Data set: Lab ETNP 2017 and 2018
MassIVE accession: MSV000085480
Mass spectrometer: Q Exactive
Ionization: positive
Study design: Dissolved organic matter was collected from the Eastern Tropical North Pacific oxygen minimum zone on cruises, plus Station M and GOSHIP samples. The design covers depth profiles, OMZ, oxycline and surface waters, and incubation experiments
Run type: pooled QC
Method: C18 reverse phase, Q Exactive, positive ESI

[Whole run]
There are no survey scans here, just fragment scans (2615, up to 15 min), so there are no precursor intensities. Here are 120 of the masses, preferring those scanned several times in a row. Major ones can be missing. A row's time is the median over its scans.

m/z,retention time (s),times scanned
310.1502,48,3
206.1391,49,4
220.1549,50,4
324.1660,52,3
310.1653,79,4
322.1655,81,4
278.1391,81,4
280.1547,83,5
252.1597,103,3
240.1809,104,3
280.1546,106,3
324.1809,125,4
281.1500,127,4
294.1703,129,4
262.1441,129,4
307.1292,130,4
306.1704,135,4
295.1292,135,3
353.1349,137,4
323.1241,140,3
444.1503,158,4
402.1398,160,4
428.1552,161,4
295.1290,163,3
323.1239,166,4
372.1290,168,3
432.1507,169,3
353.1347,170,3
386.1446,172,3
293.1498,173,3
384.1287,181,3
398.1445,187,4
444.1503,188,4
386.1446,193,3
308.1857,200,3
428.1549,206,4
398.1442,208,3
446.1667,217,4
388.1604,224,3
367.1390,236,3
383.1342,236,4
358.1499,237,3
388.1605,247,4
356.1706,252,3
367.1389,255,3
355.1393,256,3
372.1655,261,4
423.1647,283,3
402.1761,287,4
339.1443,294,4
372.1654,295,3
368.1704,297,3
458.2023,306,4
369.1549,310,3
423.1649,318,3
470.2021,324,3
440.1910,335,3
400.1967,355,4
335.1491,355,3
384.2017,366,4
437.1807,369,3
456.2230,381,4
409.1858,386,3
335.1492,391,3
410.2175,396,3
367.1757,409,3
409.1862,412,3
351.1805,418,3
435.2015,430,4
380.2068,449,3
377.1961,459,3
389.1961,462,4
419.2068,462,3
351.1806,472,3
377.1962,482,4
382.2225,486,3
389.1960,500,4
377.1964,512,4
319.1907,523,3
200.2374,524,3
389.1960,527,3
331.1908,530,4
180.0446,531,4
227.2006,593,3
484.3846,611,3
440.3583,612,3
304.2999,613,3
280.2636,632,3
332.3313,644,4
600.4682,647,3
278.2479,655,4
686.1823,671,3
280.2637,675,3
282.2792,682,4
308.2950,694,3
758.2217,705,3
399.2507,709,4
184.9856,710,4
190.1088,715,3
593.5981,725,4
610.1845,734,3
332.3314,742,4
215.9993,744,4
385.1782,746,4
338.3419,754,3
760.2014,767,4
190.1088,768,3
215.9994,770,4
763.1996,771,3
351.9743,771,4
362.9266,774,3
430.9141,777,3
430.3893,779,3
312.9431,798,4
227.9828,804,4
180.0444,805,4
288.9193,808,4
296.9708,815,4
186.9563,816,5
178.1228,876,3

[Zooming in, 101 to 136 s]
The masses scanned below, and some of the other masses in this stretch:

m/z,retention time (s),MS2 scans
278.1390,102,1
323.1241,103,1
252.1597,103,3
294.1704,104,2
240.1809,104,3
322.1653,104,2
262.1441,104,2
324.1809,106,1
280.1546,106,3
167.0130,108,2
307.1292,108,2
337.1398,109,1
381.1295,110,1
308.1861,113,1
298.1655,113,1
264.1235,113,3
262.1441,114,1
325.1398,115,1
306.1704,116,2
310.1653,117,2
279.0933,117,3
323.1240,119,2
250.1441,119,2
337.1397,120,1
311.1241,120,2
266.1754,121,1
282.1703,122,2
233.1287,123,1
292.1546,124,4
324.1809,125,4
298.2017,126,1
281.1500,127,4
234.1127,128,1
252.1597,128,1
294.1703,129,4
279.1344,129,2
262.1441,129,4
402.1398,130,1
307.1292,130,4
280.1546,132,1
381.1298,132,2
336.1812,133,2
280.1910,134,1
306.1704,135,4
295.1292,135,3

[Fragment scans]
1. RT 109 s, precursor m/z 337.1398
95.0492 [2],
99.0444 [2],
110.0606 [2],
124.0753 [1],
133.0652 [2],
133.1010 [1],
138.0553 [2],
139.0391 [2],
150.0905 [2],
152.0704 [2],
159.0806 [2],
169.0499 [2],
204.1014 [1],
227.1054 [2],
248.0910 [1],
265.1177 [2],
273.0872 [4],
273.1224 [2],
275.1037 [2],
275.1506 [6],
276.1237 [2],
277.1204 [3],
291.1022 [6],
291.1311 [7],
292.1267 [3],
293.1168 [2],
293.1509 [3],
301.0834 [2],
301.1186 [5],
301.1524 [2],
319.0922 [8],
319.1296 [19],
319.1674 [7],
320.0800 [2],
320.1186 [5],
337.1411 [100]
C16H21N2O6+; most likely C16H20N2O6 as [M+H]+. No structure assigned.

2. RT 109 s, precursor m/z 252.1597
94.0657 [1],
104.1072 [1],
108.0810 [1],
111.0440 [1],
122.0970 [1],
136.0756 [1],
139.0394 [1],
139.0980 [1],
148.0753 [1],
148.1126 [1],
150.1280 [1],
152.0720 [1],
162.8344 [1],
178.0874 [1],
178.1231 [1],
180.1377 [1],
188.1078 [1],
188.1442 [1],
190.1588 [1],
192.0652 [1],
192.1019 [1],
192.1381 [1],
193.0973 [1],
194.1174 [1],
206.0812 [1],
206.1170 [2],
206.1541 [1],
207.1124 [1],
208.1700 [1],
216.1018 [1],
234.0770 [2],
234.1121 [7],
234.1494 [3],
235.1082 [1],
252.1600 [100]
Best ion formula, uncertain: C14H22NO3+. Estimated probability 0.90.
Ranked candidates:
3-(6-tert-butyl-1-ethyl-2-oxo-3-pyridinyl)propanoic acid, CCn1c(C(C)(C)C)ccc(CCC(=O)O)c1=O as [M+H]+ 7%
Fuzanin I, CC(O)CCC=CC1OC(=O)N2CCC(O)C(C)C12 as [M+H-H2O]+ 5%
something else 88%
Peaks:
94.0657 C6H8N+
104.1072 C5H14NO+
108.0810 C7H10N+
111.0440 C6H7O2+
122.0970 C8H12N+
136.0756 C8H10NO+
139.0394 C7H7O3+
148.0753 C9H10NO+
148.1126 C10H14N+
150.1280 C10H16N+
178.0874 C10H12NO2+ (C4H10O lost)
178.1231 C11H16NO+ (C3H6O2 lost)
180.1377 C11H18NO+ (C3H4O2 lost)
188.1078 C12H14NO+
188.1442 C13H18N+ (CH2O2 + H2O lost)
190.1588 C13H20N+ (CH2O3 lost)
192.1019 C11H14NO2+ (C3H8O lost)
192.1381 C12H18NO+ (C2H4O2 lost)
194.1174 C11H16NO2+ (C3H6O lost)
206.1170 C12H16NO2+ (C2H6O lost)
206.1541 C13H20NO+ (CH2O2 lost)
208.1700 C13H22NO+ (CO2 lost)
234.1494 C14H20NO2+ (H2O lost)
252.1600 C14H22NO3+ (precursor)

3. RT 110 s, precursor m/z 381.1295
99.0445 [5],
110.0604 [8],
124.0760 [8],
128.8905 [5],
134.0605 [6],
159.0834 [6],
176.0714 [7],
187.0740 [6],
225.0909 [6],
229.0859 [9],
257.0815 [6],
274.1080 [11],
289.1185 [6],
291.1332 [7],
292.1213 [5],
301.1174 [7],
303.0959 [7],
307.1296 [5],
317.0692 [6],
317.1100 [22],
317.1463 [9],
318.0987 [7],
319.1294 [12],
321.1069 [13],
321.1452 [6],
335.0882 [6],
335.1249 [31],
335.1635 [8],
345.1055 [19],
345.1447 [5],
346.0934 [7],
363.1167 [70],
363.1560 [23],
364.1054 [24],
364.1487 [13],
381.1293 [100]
Composition C17H21N2O8+; not identified further.

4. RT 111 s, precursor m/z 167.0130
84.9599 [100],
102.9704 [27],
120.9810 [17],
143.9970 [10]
Reads as inorganic or metal-containing ion. Estimated probability 0.80.

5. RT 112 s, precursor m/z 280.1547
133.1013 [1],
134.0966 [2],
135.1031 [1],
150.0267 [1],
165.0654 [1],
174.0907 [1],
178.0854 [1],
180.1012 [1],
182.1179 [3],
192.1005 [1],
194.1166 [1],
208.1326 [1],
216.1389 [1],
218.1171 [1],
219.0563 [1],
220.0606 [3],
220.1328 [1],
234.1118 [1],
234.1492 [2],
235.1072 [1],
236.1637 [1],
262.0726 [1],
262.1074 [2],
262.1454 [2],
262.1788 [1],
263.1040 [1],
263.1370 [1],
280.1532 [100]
Composition C15H22NO4+; not identified further.

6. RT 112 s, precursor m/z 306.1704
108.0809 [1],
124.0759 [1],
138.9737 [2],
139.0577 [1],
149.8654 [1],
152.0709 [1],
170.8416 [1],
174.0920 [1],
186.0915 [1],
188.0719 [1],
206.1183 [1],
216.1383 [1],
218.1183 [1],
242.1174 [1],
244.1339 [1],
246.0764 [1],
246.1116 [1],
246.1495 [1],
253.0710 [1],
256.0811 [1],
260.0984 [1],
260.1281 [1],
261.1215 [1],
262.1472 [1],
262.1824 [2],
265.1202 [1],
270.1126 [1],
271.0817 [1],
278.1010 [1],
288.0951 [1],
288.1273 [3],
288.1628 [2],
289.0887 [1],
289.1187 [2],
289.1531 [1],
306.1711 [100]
Composition C17H24NO4+; not identified further. A better scan would help confirm this.

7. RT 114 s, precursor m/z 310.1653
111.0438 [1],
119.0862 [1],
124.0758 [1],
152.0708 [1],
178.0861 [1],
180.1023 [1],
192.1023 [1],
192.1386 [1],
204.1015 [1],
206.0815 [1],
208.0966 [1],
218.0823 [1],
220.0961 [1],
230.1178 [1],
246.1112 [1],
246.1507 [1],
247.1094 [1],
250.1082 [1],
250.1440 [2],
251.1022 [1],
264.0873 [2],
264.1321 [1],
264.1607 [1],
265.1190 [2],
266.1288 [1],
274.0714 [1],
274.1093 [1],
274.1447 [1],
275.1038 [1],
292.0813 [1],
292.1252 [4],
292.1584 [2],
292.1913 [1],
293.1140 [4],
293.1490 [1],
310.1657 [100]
Composition C16H24NO5+; not identified further. This ion alone may not settle the call.

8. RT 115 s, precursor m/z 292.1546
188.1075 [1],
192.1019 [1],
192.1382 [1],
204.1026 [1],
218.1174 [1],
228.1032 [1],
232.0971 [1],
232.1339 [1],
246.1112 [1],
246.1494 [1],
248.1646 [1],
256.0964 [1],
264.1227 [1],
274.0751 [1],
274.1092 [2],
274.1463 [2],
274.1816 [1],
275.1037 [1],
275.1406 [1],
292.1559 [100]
Composition C16H22NO4+; not identified further.

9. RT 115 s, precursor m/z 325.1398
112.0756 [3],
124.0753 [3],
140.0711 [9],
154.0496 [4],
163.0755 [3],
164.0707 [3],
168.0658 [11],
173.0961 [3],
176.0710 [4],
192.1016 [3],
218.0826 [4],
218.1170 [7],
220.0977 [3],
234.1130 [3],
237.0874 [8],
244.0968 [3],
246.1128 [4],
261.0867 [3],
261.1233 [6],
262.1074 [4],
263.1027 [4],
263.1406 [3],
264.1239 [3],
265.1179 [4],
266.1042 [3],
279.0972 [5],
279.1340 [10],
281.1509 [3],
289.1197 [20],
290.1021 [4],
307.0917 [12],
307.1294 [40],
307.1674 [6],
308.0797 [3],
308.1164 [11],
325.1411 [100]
C15H21N2O6+; most likely C15H20N2O6 as [M+H]+. No structure assigned. Estimated probability 0.85.
Peaks:
112.0756 C6H10NO+
124.0753 C7H10NO+
140.0711 C7H10NO2+
154.0496 C7H8NO3+
163.0755 C10H11O2+
164.0707 C9H10NO2+
168.0658 C8H10NO3+
173.0961 C12H13O+
176.0710 C10H10NO2+
192.1016 C11H14NO2+
218.1170 C13H16NO2+
220.0977 C12H14NO3+
234.1130 C13H16NO3+ (C2H5NO3 lost)
237.0874 C11H13N2O4+ (C4H8O2 lost)
244.0968 C14H14NO3+
246.1128 C14H16NO3+ (CH5NO3 lost)
261.0867 C13H13N2O4+
261.1233 C14H17N2O3+ (CH2O2 + H2O lost)
262.1074 C14H16NO4+ (CH5NO2 lost)
263.1027 C13H15N2O4+ (C2H6O2 lost)
264.1239 C14H18NO4+ (CH3NO2 lost)
265.1179 C13H17N2O4+ (C2H4O2 lost)
279.0972 C13H15N2O5+ (C2H6O lost)
279.1340 C14H19N2O4+ (CH2O2 lost)
290.1021 C15H16NO5+ (H2O + NH3 lost)
307.1294 C15H19N2O5+ (H2O lost)
325.1411 C15H21N2O6+ (precursor)

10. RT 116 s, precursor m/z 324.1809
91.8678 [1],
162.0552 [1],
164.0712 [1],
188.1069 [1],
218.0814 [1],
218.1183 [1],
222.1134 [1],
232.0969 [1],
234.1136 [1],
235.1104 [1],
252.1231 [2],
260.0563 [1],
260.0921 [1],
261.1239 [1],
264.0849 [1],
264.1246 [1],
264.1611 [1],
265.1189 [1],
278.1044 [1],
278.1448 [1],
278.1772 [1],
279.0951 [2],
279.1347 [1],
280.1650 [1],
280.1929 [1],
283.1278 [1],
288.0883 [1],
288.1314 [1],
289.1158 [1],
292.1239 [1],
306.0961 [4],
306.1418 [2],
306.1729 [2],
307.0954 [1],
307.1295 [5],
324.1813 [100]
Best ion formula, uncertain: C17H26NO5+.

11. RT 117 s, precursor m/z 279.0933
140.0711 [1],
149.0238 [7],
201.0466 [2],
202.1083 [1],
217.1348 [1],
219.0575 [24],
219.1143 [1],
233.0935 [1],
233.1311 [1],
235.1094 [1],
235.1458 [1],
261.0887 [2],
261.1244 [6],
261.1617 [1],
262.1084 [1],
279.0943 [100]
Best ion formula, uncertain: C18H16OP+.

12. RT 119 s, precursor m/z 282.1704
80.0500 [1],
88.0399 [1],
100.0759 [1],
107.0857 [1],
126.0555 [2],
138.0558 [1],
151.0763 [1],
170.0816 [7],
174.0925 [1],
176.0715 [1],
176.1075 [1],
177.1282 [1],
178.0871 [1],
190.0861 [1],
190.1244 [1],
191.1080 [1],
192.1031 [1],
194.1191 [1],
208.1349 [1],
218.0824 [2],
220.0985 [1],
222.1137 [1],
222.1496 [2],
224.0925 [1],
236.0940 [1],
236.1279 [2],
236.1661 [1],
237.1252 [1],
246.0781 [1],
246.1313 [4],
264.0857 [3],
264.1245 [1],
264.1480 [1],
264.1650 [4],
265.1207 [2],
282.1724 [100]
Mass differences fit CH2O2 to 236.1661, C2H6O to 236.1279, C2H4O2 to 222.1496, C3H9NO2 to 191.1080. Fragments with one fitting formula: 170.0816 C8H12NO3+, 126.0555 C6H8NO2+, 107.0857 C8H11+, 100.0759 C5H10NO+, 88.0399 C3H6NO2+, 80.0500 C5H6N+.

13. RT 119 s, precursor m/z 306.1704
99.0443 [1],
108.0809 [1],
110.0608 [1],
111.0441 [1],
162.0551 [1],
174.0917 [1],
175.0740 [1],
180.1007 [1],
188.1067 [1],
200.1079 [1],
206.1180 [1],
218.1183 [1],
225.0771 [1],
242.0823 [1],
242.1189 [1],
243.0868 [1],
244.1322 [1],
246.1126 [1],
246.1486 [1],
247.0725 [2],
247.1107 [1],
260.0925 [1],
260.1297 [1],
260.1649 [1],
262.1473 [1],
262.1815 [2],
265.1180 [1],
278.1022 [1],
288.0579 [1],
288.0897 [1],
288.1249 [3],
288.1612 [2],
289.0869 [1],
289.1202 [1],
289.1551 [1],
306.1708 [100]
Best ion formula, uncertain: C17H24NO4+.

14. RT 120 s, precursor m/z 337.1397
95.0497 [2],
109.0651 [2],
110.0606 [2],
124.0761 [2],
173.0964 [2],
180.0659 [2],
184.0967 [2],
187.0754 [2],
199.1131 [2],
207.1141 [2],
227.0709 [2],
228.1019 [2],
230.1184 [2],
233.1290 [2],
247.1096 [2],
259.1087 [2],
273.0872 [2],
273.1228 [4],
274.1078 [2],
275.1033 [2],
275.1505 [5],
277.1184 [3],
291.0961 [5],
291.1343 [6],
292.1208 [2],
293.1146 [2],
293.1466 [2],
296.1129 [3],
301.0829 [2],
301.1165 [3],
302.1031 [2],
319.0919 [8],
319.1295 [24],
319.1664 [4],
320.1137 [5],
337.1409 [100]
Best ion formula, uncertain: C16H21N2O6+. Estimated probability 0.85.
Peaks:
95.0497 C6H7O+
109.0651 C7H9O+
110.0606 C6H8NO+
124.0761 C7H10NO+
173.0964 C12H13O+
180.0659 C9H10NO3+
184.0967 C9H14NO3+
187.0754 C12H11O2+
227.0709 C14H11O3+
228.1019 C14H14NO2+
230.1184 C14H16NO2+
233.1290 C13H17N2O2+
259.1087 C14H15N2O3+ (C2H6O3 lost)
273.0872 C14H13N2O4+
273.1228 C15H17N2O3+ (CH2O2 + H2O lost)
274.1078 C15H16NO4+ (CH5NO2 lost)
275.1033 C14H15N2O4+ (C2H6O2 lost)
277.1184 C14H17N2O4+ (C2H4O2 lost)
291.1343 C15H19N2O4+ (CH2O2 lost)
296.1129 C14H18NO6+ (C2H3N lost)
302.1031 C16H16NO5+ (H2O + NH3 lost)
319.1295 C16H19N2O5+ (H2O lost)
320.1137 C16H18NO6+ (NH3 lost)
337.1409 C16H21N2O6+ (precursor)

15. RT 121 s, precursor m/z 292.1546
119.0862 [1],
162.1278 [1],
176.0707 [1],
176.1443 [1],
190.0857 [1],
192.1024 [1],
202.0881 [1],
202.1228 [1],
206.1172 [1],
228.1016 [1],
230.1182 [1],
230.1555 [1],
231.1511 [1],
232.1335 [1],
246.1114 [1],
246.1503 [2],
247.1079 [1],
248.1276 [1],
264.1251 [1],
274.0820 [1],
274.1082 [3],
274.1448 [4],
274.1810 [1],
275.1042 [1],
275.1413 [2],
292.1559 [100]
Composition C16H22NO4+; not identified further.

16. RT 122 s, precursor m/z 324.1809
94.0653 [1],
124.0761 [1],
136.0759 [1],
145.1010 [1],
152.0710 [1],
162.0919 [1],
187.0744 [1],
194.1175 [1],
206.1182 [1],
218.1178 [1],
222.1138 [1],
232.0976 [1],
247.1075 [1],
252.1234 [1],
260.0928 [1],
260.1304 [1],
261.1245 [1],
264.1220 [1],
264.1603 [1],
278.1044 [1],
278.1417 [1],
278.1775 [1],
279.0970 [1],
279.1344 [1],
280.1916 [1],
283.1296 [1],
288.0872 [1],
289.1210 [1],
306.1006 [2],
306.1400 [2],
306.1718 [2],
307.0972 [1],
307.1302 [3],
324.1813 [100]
Best ion formula, uncertain: C17H26NO5+. A better scan would help confirm this.

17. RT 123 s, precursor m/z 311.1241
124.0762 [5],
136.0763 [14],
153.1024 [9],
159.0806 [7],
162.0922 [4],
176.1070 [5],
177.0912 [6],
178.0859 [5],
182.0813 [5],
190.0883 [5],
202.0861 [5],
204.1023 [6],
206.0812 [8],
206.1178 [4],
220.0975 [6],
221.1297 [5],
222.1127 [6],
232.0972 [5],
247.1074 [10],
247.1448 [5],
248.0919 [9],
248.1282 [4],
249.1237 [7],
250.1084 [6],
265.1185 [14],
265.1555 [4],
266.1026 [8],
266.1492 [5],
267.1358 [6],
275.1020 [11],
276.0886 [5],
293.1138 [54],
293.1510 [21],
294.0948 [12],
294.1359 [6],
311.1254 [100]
C14H19N2O6+; most likely C14H18N2O6 as [M+H]+. No structure assigned. Estimated probability 0.72.
Peaks:
124.0762 C7H10NO+
136.0763 C8H10NO+
153.1024 C8H13N2O+
159.0806 C11H11O+
162.0922 C10H12NO+
176.1070 C11H14NO+
177.0912 C11H13O2+
178.0859 C10H12NO2+
182.0813 C9H12NO3+
202.0861 C12H12NO2+
204.1023 C12H14NO2+
206.0812 C11H12NO3+
206.1178 C12H16NO2+
220.0975 C12H14NO3+ (C2H5NO3 lost)
222.1127 C12H16NO3+ (C2H3NO3 lost)
232.0972 C13H14NO3+ (CH5NO3 lost)
247.1074 C13H15N2O3+ (CH2O2 + H2O lost)
248.0919 C13H14NO4+ (CH5NO2 lost)
249.1237 C13H17N2O3+ (CH2O3 lost)
250.1084 C13H16NO4+ (CH3NO2 lost)
265.1185 C13H17N2O4+ (CH2O2 lost)
266.1026 C13H16NO5+ (CH3NO lost)
275.1020 C14H15N2O4+ (2 H2O lost)
293.1138 C14H17N2O5+ (H2O lost)
311.1254 C14H19N2O6+ (precursor)

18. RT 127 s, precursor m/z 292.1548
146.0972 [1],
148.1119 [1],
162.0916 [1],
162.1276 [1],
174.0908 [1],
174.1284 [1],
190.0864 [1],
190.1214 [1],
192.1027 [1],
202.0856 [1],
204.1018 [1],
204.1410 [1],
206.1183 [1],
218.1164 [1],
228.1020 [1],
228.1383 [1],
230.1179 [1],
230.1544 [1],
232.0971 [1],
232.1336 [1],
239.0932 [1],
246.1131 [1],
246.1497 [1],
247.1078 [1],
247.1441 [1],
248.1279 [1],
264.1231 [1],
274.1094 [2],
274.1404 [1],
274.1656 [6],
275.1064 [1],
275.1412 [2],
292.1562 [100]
C16H22NO4+; most likely C16H21NO4 as [M+H]+. No structure assigned.

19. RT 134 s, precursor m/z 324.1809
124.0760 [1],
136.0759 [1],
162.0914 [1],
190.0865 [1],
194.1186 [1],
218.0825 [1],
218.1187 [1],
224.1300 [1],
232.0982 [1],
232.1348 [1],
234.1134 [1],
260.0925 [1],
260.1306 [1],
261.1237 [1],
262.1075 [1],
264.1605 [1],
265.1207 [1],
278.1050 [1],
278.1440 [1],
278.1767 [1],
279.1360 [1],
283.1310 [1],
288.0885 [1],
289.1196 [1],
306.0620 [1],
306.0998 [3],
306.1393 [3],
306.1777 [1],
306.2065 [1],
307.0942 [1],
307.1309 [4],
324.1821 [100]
Best ion formula, uncertain: C17H26NO5+. A better scan would help confirm this.

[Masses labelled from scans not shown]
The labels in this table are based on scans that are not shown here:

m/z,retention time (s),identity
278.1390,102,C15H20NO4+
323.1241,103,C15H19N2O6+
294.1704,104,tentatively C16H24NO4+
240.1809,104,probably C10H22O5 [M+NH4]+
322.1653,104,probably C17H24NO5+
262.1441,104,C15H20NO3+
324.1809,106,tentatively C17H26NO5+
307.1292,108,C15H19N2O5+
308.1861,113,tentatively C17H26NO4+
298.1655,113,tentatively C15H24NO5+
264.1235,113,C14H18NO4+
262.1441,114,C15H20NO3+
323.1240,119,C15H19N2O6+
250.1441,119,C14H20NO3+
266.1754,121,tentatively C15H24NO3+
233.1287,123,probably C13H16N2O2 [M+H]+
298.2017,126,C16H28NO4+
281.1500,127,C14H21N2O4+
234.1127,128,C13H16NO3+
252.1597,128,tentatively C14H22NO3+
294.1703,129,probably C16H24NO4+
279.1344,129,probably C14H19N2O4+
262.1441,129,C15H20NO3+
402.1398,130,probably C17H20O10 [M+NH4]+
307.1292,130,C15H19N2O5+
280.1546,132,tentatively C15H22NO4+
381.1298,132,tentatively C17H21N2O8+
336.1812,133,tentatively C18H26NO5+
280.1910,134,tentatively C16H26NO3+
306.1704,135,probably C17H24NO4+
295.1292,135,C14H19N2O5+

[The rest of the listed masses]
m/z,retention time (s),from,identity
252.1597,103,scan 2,tentatively C14H22NO3+
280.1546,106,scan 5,probably C15H22NO4+
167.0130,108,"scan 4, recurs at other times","probably an inorganic or metal-containing ion (perhaps background, or a peak's tail)"
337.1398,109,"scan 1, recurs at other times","probably C16H20N2O6 [M+H]+ (perhaps background, or a peak's tail)"
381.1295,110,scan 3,probably C17H21N2O8+
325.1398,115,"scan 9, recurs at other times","probably C15H20N2O6 [M+H]+ (perhaps background, or a peak's tail)"
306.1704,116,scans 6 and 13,probably C17H24NO4+
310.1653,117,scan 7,probably C16H24NO5+
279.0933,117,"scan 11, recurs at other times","tentatively C18H16OP+ (perhaps background, or a peak's tail)"
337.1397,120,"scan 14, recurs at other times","tentatively C16H21N2O6+ (perhaps background, or a peak's tail)"
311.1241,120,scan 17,probably C14H18N2O6 [M+H]+
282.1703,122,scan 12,unlabelled
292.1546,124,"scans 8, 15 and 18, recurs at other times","probably C16H21NO4 [M+H]+ (perhaps background, or a peak's tail)"
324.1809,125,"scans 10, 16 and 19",tentatively C17H26NO5+